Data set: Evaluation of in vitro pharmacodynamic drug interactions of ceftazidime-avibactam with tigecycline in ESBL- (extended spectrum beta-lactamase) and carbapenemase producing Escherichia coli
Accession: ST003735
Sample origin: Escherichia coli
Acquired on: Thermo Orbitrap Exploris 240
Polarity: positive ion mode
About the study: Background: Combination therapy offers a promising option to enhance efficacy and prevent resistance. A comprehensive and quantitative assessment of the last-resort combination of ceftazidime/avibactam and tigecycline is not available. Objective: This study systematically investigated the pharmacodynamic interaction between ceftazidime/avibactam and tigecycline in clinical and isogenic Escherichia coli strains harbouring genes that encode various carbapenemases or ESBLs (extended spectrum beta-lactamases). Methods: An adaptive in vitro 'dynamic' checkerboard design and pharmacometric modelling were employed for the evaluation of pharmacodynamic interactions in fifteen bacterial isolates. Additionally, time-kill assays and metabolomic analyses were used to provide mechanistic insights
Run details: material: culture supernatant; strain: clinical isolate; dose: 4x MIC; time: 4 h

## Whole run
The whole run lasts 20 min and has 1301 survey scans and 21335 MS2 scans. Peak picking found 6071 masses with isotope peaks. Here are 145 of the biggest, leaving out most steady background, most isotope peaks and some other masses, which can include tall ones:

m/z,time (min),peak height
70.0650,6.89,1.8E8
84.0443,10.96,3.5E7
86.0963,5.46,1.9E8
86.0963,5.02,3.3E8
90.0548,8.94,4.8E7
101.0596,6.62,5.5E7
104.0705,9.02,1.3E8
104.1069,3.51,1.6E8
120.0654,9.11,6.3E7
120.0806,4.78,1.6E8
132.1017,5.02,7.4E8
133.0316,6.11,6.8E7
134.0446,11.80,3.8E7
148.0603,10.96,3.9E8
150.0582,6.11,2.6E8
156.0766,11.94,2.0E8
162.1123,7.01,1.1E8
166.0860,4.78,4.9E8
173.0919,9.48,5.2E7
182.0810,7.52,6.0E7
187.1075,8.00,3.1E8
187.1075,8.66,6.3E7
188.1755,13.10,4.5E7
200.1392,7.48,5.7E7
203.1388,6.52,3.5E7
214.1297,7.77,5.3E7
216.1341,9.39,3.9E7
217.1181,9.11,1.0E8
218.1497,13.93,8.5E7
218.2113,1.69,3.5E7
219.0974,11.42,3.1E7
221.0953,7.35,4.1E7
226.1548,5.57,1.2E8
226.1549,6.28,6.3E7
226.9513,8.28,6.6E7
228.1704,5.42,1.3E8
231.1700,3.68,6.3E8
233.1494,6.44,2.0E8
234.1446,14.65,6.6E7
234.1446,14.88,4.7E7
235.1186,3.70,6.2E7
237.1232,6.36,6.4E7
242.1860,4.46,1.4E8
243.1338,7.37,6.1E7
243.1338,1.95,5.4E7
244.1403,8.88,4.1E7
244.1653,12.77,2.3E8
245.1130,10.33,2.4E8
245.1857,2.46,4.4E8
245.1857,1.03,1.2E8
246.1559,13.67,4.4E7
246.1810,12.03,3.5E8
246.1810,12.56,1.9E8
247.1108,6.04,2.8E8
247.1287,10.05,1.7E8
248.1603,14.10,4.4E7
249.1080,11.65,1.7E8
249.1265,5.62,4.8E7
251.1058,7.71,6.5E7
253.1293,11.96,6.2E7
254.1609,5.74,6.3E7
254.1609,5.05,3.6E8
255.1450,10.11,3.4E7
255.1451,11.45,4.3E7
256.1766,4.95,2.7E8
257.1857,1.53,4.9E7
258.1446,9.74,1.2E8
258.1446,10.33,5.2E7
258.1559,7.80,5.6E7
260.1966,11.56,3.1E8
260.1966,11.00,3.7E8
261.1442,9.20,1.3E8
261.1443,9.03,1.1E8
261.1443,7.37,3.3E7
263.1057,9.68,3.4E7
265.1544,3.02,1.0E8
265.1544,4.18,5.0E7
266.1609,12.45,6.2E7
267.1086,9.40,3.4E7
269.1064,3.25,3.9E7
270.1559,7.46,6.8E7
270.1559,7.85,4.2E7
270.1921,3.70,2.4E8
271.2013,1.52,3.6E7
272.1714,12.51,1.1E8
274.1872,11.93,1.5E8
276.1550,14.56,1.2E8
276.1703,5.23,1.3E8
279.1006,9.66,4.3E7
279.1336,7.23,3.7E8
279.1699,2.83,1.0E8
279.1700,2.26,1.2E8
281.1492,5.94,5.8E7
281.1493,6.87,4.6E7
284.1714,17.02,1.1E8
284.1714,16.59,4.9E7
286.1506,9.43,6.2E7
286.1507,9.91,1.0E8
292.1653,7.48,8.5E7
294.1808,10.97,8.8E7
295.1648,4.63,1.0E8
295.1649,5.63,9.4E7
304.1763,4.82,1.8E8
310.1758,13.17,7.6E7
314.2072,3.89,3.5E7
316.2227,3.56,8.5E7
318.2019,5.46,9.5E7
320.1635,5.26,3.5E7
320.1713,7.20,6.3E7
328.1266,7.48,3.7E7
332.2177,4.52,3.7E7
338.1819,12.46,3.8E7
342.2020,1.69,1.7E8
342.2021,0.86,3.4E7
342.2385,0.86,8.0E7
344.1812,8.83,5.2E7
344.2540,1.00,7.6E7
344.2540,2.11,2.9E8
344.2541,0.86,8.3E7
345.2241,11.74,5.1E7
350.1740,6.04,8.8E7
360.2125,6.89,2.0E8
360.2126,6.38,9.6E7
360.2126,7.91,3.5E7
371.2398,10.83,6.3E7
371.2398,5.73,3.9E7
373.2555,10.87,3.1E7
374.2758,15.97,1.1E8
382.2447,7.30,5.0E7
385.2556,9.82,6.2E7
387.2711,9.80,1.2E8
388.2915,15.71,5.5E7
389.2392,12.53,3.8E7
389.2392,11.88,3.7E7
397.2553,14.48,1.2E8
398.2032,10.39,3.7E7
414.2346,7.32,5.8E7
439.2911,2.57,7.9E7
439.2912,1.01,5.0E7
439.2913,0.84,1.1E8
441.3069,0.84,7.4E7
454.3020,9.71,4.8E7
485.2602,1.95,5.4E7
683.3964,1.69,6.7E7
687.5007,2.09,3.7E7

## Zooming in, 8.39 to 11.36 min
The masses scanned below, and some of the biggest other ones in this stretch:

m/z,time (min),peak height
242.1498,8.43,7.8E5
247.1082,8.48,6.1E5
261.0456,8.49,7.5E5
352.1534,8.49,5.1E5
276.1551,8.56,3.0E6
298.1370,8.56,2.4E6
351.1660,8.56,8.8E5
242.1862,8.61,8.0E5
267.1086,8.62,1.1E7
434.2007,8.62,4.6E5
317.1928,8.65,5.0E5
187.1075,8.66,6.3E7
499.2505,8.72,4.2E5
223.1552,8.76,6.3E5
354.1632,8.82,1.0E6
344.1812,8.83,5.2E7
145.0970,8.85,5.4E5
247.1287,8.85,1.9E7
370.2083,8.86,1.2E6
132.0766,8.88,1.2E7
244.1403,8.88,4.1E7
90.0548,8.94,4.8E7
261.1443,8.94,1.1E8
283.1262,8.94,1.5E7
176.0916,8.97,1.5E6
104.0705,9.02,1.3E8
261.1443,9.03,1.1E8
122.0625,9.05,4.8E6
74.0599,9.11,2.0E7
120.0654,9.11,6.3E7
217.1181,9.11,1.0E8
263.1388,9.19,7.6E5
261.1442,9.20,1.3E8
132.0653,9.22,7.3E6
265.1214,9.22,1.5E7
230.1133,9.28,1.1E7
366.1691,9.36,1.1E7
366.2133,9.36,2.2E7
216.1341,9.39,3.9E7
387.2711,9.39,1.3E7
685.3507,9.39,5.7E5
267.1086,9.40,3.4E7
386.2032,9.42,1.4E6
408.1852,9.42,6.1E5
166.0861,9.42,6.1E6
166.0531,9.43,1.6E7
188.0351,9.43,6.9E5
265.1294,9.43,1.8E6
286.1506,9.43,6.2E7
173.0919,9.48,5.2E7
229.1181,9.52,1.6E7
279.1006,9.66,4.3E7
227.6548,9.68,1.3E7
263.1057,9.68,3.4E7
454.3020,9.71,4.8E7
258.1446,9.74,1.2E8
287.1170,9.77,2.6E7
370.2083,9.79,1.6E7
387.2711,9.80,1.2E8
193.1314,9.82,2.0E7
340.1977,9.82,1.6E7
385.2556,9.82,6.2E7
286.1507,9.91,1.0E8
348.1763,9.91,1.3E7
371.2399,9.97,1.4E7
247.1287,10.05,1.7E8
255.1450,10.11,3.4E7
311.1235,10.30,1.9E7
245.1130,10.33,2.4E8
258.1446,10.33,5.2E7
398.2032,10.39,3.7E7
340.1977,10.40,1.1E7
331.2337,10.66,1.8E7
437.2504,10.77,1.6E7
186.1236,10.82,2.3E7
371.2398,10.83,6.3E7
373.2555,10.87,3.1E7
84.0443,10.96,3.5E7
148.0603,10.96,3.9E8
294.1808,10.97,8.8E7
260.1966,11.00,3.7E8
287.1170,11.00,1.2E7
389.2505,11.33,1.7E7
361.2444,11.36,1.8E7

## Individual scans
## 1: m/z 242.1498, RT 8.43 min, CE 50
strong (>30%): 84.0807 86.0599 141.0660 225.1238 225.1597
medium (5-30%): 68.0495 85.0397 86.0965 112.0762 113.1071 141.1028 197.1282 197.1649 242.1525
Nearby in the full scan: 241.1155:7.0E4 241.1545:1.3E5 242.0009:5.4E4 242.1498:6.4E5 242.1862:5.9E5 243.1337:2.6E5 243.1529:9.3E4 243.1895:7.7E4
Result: Likely formula C11H19N3O3 ([M+H]+, ion C11H20N3O3+).
Structure candidates for C11H19N3O3 [M+H]+, most likely first: NCCCCC1NC(=O)C2CC(O)CN2C1=O (in silico), p=0.12 | not listed, p=0.88
Assigned peaks: 68.0495 = C4H6N+ | 84.0807 = C5H10N+ | 85.0397 = C3H5N2O+ | 86.0599 = C4H8NO+ | 86.0965 = C5H12N+ | 112.0762 = C6H10NO+ | 113.1071 = C6H13N2+ | 141.0660 = C6H9N2O2+ | 141.1028 = C7H13N2O+ | 197.1282 = C10H17N2O2+ | 225.1238 = C11H17N2O3+ | 242.1525 = precursor

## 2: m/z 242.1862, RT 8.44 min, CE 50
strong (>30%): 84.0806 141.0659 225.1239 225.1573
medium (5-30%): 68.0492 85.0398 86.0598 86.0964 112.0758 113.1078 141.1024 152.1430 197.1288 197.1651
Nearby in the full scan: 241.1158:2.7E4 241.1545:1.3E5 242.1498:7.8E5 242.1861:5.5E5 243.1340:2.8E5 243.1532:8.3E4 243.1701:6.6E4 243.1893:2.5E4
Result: Likely formula C12H23N3O2 ([M+H]+, ion C12H24N3O2+). The spectrum may be mixed.
Structure candidates for C12H23N3O2 [M+H]+, most likely first: 3-(4-aminobutyl)-6-(2-methylpropyl)piperazine-2,5-dione, CC(C)CC1NC(=O)C(CCCCN)NC1=O, p=0.29 | 3-(4-aminobutyl)-6-[(2S)-butan-2-yl]piperazine-2,5-dione, CCC(C)C1NC(=O)C(CCCCN)NC1=O (in silico), p=0.09 | not listed, p=0.62
Assigned peaks: 68.0492 = C4H6N+ | 84.0806 = C5H10N+ | 85.0398 = C3H5N2O+ | 86.0598 = C4H8NO+ | 86.0964 = C5H12N+ | 112.0758 = C6H10NO+ | 113.1078 = C6H13N2+ | 141.0659 = C6H9N2O2+ | 141.1024 = C7H13N2O+ | 152.1430 = C10H18N+ | 197.1288 = C10H17N2O2+ | 197.1651 = C11H21N2O+

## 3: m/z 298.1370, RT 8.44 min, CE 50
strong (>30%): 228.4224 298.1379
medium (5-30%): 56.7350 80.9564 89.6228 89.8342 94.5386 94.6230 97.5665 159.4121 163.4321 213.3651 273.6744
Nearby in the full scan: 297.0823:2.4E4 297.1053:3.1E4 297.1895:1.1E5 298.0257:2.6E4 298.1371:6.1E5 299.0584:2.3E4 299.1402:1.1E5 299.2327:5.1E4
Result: Ion formula C11H21N3NaO5+; adduct and structure open. This scan alone may not settle the call. Some main peaks are unassigned, so the spectrum may be mixed.

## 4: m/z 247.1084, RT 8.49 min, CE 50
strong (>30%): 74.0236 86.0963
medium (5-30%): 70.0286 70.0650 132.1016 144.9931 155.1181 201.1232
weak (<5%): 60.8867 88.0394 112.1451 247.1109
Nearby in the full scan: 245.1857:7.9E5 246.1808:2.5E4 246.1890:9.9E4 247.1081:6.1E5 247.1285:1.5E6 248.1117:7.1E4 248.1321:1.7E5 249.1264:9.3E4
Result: Likely formula C8H20N2O3S ([M+Na]+, ion C8H20N2NaO3S+). This scan alone may not settle the call. The spectrum may be mixed.
Structure candidates for C8H20N2O3S [M+Na]+, most likely first: 3-[3-aminopropyl(dimethyl)azaniumyl]propane-1-sulfonate, C[N+](C)(CCCN)CCCS(=O)(=O)[O-], p=0.26 | not listed, p=0.74
Assigned peaks: 70.0286 = C3H4NO+ | 70.0650 = C4H8N+ | 74.0236 = C2H4NO2+ | 86.0963 = C5H12N+ | 88.0394 = C3H6NO2+ | 132.1016 = C6H14NO2+ | 144.9931 = C3H6NaO3S+ | 155.1181 = C8H15N2O+ | 247.1109 = precursor

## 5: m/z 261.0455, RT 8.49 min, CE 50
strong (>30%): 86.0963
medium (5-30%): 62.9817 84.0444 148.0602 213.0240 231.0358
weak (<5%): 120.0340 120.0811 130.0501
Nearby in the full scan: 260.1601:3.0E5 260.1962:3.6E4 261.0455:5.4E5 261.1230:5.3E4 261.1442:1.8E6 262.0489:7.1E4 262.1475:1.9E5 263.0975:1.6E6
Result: Ranked ion formulas (unconfirmed): C10H14ClN2O2S+, score 0.50; C9H14N2O3PS+, score 0.11. Assuming C10H14ClN2O2S+: assigned product ions: 231.0358 C9H12ClN2OS+, 213.0240 C9H10ClN2S+, 86.0963 C5H12N+, 84.0444 C4H6NO+. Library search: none. The spectrum may be mixed.

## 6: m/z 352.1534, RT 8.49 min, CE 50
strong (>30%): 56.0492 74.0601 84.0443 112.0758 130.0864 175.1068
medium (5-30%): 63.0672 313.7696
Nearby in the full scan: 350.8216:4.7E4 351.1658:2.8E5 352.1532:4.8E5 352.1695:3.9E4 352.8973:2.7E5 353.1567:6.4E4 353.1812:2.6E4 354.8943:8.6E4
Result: Likely formula C13H25N3O6S ([M+H]+, ion C13H26N3O6S+).
Structure candidates for C13H25N3O6S [M+H]+, most likely first: Thr-Thr-Met, CSCCC(NC(=O)C(NC(=O)C(N)C(C)O)C(C)O)C(=O)O, p=0.49 | not listed, p=0.51
Assigned peaks: 56.0492 = C3H6N+ | 74.0601 = C3H8NO+ | 84.0443 = C4H6NO+ | 112.0758 = C6H10NO+ | 130.0864 = C6H12NO2+ | 175.1068 = C7H15N2O3+

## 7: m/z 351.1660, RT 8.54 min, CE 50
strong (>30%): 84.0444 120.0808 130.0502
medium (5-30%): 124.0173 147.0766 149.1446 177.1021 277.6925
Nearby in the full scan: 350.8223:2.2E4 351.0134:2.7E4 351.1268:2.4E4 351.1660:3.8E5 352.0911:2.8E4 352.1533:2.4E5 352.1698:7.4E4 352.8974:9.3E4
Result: Likely formula C16H22N4O5 ([M+H]+, ion C16H23N4O5+).
Structure candidates for C16H22N4O5 [M+H]+, most likely first: Gly-Phe-Gln, NCC(=O)NC(Cc1ccccc1)C(=O)NC(CCC(N)=O)C(=O)O, p=0.15 | Phe-Gly-Gln, NC(=O)CCC(NC(=O)CNC(=O)C(N)Cc1ccccc1)C(=O)O, p=0.06 | not listed, p=0.79
Assigned peaks: 84.0444 = C4H6NO+ | 120.0808 = C8H10N+ | 130.0502 = C5H8NO3+ | 147.0766 = C5H11N2O3+ | 177.1021 = C10H13N2O+

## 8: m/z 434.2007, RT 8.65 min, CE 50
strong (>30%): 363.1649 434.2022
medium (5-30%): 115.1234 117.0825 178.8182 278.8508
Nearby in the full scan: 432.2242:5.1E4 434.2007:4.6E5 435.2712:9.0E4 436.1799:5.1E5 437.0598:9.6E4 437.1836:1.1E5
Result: Ion formula C18H29N5NaO6+; adduct and structure open. Another ion of the same compound would help confirm this.
Assigned peaks: 115.1234 = C6H15N2+ | 434.2022 = precursor

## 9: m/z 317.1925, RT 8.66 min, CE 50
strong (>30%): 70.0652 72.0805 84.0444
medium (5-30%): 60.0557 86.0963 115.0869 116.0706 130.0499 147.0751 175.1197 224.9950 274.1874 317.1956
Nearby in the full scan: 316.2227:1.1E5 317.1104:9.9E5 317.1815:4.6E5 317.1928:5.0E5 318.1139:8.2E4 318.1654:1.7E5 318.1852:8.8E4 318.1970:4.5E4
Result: Ranked ion formulas (unconfirmed): C12H25N6O4+, score 0.70. Assuming C12H25N6O4+: assigned ions: 274.1874 C11H24N5O3+, 175.1197 C6H15N4O2+, 130.0499 C5H8NO3+, 116.0706 C5H10NO2+, 115.0869 C5H11N2O+, 86.0963 C5H12N+, 84.0444 C4H6NO+, 72.0805 C4H10N+, 70.0652 C4H8N+. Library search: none. The spectrum may be mixed.

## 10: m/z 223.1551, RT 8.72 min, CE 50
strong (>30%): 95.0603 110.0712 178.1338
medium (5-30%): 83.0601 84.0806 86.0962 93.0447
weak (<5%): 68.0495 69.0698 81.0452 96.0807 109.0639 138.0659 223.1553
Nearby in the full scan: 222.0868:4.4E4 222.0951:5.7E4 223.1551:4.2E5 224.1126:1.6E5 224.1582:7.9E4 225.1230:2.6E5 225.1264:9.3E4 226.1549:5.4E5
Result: Ion formula C11H19N4O+; adduct and structure open. Likely class: Carboxylic acids and derivatives.
Assigned peaks: 83.0601 = C4H7N2+ | 84.0806 = C5H10N+ | 86.0962 = C5H12N+ | 93.0447 = C5H5N2+ | 95.0603 = C5H7N2+ | 110.0712 = C5H8N3+ | 178.1338 = C10H16N3+ | 223.1553 = precursor

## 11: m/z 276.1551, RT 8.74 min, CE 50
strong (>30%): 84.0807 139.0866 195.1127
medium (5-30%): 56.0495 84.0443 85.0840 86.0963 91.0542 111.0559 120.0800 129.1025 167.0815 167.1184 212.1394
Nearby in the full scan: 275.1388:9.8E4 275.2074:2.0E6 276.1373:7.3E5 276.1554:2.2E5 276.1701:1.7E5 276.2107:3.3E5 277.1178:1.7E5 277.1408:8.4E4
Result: Likely formula C11H21N3O5 ([M+H]+, ion C11H22N3O5+).
Assigned peaks: 56.0495 = C3H6N+ | 84.0443 = C4H6NO+ | 84.0807 = C5H10N+ | 86.0963 = C5H12N+ | 91.0542 = C7H7+ | 111.0559 = C5H7N2O+ | 120.0800 = C8H10N+ | 129.1025 = C6H13N2O+ | 139.0866 = C7H11N2O+ | 167.0815 = C8H11N2O2+ | 167.1184 = C9H15N2O+ | 195.1127 = C10H15N2O2+ | 212.1394 = C10H18N3O2+

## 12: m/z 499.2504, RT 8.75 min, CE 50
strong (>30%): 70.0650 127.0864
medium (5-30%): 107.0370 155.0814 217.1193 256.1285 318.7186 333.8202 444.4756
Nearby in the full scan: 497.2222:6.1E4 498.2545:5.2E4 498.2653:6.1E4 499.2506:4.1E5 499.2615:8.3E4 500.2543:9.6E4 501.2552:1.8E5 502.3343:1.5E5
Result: Likely formula C21H34N6O8 ([M+H]+, ion C21H35N6O8+).
Assigned peaks: 70.0650 = C4H8N+ | 127.0864 = C6H11N2O+ | 155.0814 = C7H11N2O2+ | 217.1193 = C10H13N6+ | 256.1285 = C11H18N3O4+

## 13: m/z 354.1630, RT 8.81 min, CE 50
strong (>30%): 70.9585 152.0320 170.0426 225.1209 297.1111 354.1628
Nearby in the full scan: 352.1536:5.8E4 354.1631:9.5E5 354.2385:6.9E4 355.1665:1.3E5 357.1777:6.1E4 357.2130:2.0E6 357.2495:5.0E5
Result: Tentative composition C14H25N3NaO6+.
Assigned peaks: 152.0320 = C5H7NNaO3+ | 170.0426 = C5H9NNaO4+ | 225.1209 = C9H18N2NaO3+ | 354.1628 = precursor

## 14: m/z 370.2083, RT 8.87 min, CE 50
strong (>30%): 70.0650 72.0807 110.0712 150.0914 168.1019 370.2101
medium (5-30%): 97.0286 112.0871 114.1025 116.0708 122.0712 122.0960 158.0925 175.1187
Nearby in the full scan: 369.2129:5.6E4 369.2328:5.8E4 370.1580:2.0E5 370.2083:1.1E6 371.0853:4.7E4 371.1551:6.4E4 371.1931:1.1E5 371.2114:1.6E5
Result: Tentative composition C16H28N5O5+.
Assigned peaks: 70.0650 = C4H8N+ | 72.0807 = C4H10N+ | 97.0286 = C5H5O2+ | 110.0712 = C5H8N3+ | 112.0871 = C5H10N3+ | 114.1025 = C5H12N3+ | 116.0708 = C5H10NO2+ | 122.0712 = C6H8N3+ | 122.0960 = C8H12N+ | 150.0914 = C9H12NO+ | 158.0925 = C6H12N3O2+ | 168.1019 = C9H14NO2+ | 175.1187 = C6H15N4O2+ | 370.2101 = precursor

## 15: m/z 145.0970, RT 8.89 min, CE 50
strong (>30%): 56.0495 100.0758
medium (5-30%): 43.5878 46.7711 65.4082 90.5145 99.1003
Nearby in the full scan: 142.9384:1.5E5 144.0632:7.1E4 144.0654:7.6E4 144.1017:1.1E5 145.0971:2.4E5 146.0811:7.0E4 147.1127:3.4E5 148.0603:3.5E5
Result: Likely formula C6H12N2O2 ([M+H]+, ion C6H13N2O2+).
Assigned peaks: 56.0495 = C3H6N+ | 100.0758 = C5H10NO+

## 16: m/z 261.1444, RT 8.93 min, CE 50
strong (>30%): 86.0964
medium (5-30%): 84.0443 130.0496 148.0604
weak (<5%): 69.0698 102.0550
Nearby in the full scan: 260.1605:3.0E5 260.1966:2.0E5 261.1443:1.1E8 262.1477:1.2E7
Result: [M+H]+ of C11H20N2O5; probably Leu-Glu, CC(C)CC(N)C(=O)NC(CCC(=O)O)C(=O)O or a near isomer.
Assigned peaks: 84.0443 = C4H6NO+ | 86.0964 = C5H12N+ | 130.0496 = C5H8NO3+ | 148.0604 = C5H10NO4+

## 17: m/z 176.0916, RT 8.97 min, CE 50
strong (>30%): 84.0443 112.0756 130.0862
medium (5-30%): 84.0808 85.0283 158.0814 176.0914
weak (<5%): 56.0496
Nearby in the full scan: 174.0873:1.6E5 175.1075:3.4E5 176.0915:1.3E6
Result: [M+H]+ of C7H13NO4; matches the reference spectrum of CCNC(CCC(=O)O)C(=O)O.
Assigned peaks: 84.0443 = C4H6NO+ | 84.0808 = C5H10N+ | 85.0283 = C4H5O2+ | 112.0756 = C6H10NO+ | 130.0862 = C6H12NO2+ | 158.0814 = C7H12NO3+ | 176.0914 = precursor

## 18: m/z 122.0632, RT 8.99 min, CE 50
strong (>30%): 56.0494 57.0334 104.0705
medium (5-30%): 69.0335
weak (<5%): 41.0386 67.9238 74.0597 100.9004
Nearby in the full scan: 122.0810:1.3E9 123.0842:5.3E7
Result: Ion formula C4H12NOS+; adduct and structure open. Another ion of the same compound would help confirm this.
Assigned peaks: 56.0494 = C3H6N+ | 57.0334 = C3H5O+

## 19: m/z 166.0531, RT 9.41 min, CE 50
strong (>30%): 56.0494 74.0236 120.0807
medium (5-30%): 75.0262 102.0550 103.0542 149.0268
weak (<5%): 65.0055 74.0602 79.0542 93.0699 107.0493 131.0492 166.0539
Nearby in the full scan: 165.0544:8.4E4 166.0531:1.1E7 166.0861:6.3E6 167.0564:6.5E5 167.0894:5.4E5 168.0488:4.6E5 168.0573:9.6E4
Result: Likely Methionine sulfoxide, C[S+]([O-])CCC(N)C(=O)O (C5H11NO3S, [M+H]+).
Structure candidates for C5H11NO3S [M+H]+, most likely first: Methionine sulfoxide, C[S+]([O-])CCC(N)C(=O)O, p=0.87 | not listed, p=0.13
Assigned peaks: 56.0494 = C3H6N+ | 74.0236 = C2H4NO2+ | 102.0550 = C4H8NO2+ (*CCC(N)C(=O)O) | 149.0268 = C5H9O3S+ | 166.0539 = precursor

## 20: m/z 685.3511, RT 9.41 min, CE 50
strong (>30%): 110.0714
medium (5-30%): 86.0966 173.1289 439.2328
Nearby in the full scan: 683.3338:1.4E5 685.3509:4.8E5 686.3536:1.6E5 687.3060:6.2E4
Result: Likely formula C29H48N8O11 ([M+H]+, ion C29H49N8O11+).
Assigned peaks: 86.0966 = C5H12N+ | 110.0714 = C5H8N3+ | 173.1289 = C8H17N2O2+ | 439.2328 = C23H35O8+

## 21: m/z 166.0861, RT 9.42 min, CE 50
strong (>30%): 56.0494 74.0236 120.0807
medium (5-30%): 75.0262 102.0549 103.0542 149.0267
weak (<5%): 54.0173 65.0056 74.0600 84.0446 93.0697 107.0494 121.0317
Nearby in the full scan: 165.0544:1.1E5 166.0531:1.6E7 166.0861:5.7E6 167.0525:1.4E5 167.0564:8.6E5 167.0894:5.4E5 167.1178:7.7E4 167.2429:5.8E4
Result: Likely Phenylalanine, NC(Cc1ccccc1)C(=O)O (C9H11NO2, [M+H]+). The spectrum may be mixed.
Structure candidates for C9H11NO2 [M+H]+, most likely first: Phenylalanine, NC(Cc1ccccc1)C(=O)O, p=0.85 | not listed, p=0.15
Assigned peaks: 56.0494 = C3H6N+ | 74.0236 = C2H4NO2+ | 102.0549 = C4H8NO2+ | 103.0542 = C8H7+ | 120.0807 = C8H10N+ phenylalanine immonium

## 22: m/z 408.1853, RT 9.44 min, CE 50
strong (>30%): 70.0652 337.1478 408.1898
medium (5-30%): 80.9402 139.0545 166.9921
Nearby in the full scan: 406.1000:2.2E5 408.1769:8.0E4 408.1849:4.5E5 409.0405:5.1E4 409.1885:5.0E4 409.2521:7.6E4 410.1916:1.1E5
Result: Fragments with one fitting formula: 139.0545 C11H7+, 70.0652 C4H8N+. Often a marker: 70.0652 (proline immonium); isomers are possible. No formula scored well. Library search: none.

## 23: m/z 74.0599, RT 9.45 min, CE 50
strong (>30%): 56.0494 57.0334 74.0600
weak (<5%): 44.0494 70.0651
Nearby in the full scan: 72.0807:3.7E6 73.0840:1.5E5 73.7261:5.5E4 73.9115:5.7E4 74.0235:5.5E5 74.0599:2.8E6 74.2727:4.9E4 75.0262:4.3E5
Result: Likely formula C3H7NO ([M+H]+, ion C3H8NO+).
Structure candidates for C3H7NO [M+H]+, most likely first: Aminoacetone, CC(=O)CN, p=0.16 | Propanamide, CCC(N)=O, p=0.04 | not listed, p=0.80
Assigned peaks: 44.0494 = C2H6N+ | 56.0494 = C3H6N+ | 57.0334 = C3H5O+ | 74.0600 = precursor

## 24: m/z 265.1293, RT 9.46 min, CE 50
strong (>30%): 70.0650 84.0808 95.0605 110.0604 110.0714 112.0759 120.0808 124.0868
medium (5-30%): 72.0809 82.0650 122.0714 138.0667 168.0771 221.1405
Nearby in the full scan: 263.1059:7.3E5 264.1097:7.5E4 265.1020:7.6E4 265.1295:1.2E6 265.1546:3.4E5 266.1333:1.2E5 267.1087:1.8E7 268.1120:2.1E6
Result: Tentative composition C12H17N4O3+.
Assigned peaks: 70.0650 = C4H8N+ | 72.0809 = C4H10N+ | 82.0650 = C5H8N+ | 84.0808 = C5H10N+ | 95.0605 = C5H7N2+ | 110.0604 = C6H8NO+ | 110.0714 = C5H8N3+ | 112.0759 = C6H10NO+ | 120.0808 = C8H10N+ | 122.0714 = C6H8N3+ | 124.0868 = C6H10N3+ | 138.0667 = C6H8N3O+ | 168.0771 = C7H10N3O2+

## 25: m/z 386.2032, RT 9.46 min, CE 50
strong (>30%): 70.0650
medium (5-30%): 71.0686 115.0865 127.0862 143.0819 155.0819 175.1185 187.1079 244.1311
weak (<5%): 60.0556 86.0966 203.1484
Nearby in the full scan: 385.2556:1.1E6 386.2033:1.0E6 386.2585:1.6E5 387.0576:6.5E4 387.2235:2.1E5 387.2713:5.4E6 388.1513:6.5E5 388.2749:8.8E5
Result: Likely formula C16H27N5O6 ([M+H]+, ion C16H28N5O6+). Likely class: Polypeptides.
Structure candidates for C16H27N5O6 [M+H]+, most likely first: CC(N)C(=O)NC(C)C(=O)NCC(=O)N1CCCC1C(=O)NC(C)C(=O)O (in silico), p=0.17 | not listed, p=0.83
Assigned peaks: 70.0650 = C4H8N+ | 86.0966 = C5H12N+ | 115.0865 = C5H11N2O+ | 127.0862 = C6H11N2O+ | 143.0819 = C6H11N2O2+ | 155.0819 = C7H11N2O2+ | 175.1185 = C6H15N4O2+ | 187.1079 = C8H15N2O3+

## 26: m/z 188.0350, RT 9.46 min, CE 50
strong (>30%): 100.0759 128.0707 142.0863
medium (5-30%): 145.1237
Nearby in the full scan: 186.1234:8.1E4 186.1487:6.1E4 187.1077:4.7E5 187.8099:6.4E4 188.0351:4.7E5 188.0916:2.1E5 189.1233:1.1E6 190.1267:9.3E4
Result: Appears at about the same time as scan 19, and together they fit one molecule, C5H11NO3S, as [M+H]+ there and [M+Na]+ here. So this ion is probably C5H11NNaO3S+.

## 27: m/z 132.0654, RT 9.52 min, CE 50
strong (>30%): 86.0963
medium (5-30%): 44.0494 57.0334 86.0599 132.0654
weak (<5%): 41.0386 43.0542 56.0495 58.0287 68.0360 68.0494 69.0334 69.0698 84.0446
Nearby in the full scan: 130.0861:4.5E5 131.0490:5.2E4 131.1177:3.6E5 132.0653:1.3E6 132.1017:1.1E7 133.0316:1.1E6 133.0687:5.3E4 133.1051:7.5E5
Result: Ion formula C5H10NO3+; adduct and structure open. Some main peaks are unassigned, so the spectrum may be mixed. The spectrum may be mixed.

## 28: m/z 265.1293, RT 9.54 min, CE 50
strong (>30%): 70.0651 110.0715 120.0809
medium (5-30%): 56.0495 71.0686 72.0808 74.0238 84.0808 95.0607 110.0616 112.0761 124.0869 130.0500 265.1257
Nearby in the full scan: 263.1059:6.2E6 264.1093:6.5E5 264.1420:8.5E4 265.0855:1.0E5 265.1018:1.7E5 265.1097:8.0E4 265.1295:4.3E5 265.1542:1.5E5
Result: Tentative composition C12H17N4O3+. This scan alone may not settle the call. The spectrum may be mixed.
Assigned peaks: 56.0495 = C3H6N+ | 70.0651 = C4H8N+ | 72.0808 = C4H10N+ | 74.0238 = C2H4NO2+ | 84.0808 = C5H10N+ | 95.0607 = C5H7N2+ | 110.0715 = C5H8N3+ | 120.0809 = C8H10N+ | 124.0869 = C6H10N3+ | 130.0500 = C5H8NO3+

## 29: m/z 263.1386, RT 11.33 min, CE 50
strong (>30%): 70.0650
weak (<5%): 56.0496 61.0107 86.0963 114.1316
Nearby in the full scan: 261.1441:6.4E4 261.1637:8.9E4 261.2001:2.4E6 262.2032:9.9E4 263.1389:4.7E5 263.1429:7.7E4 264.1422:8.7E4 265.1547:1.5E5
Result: Likely formula C14H18N2O3 ([M+H]+, ion C14H19N2O3+). This scan alone may not settle the call.
Assigned peaks: 70.0650 = C4H8N+ | 86.0963 = C5H12N+

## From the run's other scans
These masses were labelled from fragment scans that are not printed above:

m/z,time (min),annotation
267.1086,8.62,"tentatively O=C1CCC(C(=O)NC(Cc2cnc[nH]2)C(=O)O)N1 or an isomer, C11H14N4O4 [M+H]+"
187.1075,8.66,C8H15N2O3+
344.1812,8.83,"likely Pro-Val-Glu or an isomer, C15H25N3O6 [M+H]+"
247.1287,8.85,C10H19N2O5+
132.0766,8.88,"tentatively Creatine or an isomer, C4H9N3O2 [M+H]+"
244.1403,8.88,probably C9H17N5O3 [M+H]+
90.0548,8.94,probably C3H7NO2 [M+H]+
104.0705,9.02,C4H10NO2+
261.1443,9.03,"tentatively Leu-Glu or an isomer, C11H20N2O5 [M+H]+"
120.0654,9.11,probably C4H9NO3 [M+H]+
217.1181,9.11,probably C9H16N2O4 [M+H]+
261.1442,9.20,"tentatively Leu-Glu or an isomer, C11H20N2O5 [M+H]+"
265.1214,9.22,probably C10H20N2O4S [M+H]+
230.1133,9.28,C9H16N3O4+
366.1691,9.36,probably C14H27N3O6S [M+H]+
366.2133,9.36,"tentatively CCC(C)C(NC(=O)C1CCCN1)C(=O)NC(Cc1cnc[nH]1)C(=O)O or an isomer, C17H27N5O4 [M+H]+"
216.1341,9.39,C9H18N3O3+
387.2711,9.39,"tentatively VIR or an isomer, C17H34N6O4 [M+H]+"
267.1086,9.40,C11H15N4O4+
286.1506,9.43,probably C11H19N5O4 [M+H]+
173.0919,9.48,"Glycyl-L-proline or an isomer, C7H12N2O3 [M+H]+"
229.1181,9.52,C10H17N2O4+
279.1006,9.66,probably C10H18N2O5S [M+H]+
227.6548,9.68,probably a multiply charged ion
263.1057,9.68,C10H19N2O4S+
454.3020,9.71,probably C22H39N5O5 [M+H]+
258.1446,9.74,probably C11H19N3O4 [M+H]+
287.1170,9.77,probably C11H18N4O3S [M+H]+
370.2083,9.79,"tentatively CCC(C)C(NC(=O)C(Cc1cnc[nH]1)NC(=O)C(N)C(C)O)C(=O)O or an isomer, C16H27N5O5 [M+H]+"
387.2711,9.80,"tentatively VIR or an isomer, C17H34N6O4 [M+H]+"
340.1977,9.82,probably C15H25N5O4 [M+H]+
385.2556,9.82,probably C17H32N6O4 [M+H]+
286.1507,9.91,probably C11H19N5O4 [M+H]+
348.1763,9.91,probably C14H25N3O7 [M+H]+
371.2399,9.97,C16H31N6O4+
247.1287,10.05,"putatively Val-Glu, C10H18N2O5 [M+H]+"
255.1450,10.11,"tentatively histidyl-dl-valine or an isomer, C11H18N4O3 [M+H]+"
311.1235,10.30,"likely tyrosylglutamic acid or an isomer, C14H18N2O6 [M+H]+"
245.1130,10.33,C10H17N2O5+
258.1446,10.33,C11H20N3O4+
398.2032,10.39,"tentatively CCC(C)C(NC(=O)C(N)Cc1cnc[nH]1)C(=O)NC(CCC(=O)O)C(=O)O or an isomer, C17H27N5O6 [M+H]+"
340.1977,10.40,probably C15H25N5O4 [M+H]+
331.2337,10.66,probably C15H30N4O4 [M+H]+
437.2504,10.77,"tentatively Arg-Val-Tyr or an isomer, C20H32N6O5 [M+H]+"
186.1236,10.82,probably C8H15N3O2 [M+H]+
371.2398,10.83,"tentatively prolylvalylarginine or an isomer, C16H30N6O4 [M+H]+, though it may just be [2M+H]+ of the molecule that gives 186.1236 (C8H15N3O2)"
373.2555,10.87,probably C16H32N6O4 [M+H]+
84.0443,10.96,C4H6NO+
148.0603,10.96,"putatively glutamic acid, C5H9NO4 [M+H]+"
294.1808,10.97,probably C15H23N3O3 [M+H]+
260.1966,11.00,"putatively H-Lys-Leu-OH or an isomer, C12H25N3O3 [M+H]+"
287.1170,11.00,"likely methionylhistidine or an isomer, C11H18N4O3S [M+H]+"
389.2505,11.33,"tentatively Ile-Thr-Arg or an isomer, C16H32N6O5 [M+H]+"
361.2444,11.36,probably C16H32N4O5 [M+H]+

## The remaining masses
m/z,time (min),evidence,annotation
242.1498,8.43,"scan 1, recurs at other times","probably C11H19N3O3 [M+H]+ (perhaps background, or a peak's tail)"
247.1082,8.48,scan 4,probably C8H20N2O3S [M+Na]+ (the spectrum may be mixed)
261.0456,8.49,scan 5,unknown
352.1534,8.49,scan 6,probably C13H25N3O6S [M+H]+
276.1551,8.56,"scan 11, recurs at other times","probably C11H21N3O5 [M+H]+ (perhaps background, or a peak's tail)"
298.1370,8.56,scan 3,probably C11H21N3NaO5+ (the spectrum may be mixed)
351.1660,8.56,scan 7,probably C16H22N4O5 [M+H]+
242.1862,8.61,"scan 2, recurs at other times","probably C12H23N3O2 [M+H]+ (the spectrum may be mixed) (perhaps background, or a peak's tail)"
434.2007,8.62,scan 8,probably C18H29N5NaO6+
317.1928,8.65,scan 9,unknown
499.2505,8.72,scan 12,probably C21H34N6O8 [M+H]+
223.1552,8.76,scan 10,C11H19N4O+
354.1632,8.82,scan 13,tentatively C14H25N3NaO6+
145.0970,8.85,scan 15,probably C6H12N2O2 [M+H]+
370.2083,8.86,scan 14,tentatively C16H28N5O5+
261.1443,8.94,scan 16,"likely Leu-Glu or an isomer, C11H20N2O5 [M+H]+"
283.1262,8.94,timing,probably [M+Na]+ of the molecule that gives 261.1443 (likely Leu-Glu or an isomer)
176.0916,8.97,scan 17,"putatively CCNC(CCC(=O)O)C(=O)O, C7H13NO4 [M+H]+"
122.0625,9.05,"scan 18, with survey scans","probably an isotope peak of 120.0654, and not the ion that its scan alone suggests"
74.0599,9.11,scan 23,probably C3H7NO [M+H]+
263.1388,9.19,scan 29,probably C14H18N2O3 [M+H]+
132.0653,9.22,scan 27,probably C5H10NO3+ (the spectrum may be mixed)
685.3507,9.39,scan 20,probably C29H48N8O11 [M+H]+
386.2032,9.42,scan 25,probably C16H27N5O6 [M+H]+
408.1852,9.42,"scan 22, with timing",probably [M+Na]+ of the molecule that gives 386.2032 (C16H27N5O6)
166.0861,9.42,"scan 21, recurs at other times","likely Phenylalanine, C9H11NO2 [M+H]+ (the spectrum may be mixed) (perhaps background, or a peak's tail)"
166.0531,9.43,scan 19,"likely Methionine sulfoxide, C5H11NO3S [M+H]+"
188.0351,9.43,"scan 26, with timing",probably [M+Na]+ of the molecule that gives 166.0531 (likely Methionine sulfoxide)
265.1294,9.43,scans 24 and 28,tentatively C12H17N4O3+
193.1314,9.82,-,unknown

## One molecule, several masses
- At 8.94 min, 2 masses probably come from one molecule, likely Leu-Glu or an isomer (C11H20N2O5): 261.1443 [M+H]+ and 283.1262 [M+Na]+.
- At 9.42 min, 2 masses probably come from one molecule, C16H27N5O6: 386.2032 [M+H]+ and 408.1852 [M+Na]+.
- At 9.43 min, 2 masses probably come from one molecule, likely Methionine sulfoxide (C5H11NO3S): 166.0531 [M+H]+ and 188.0351 [M+Na]+.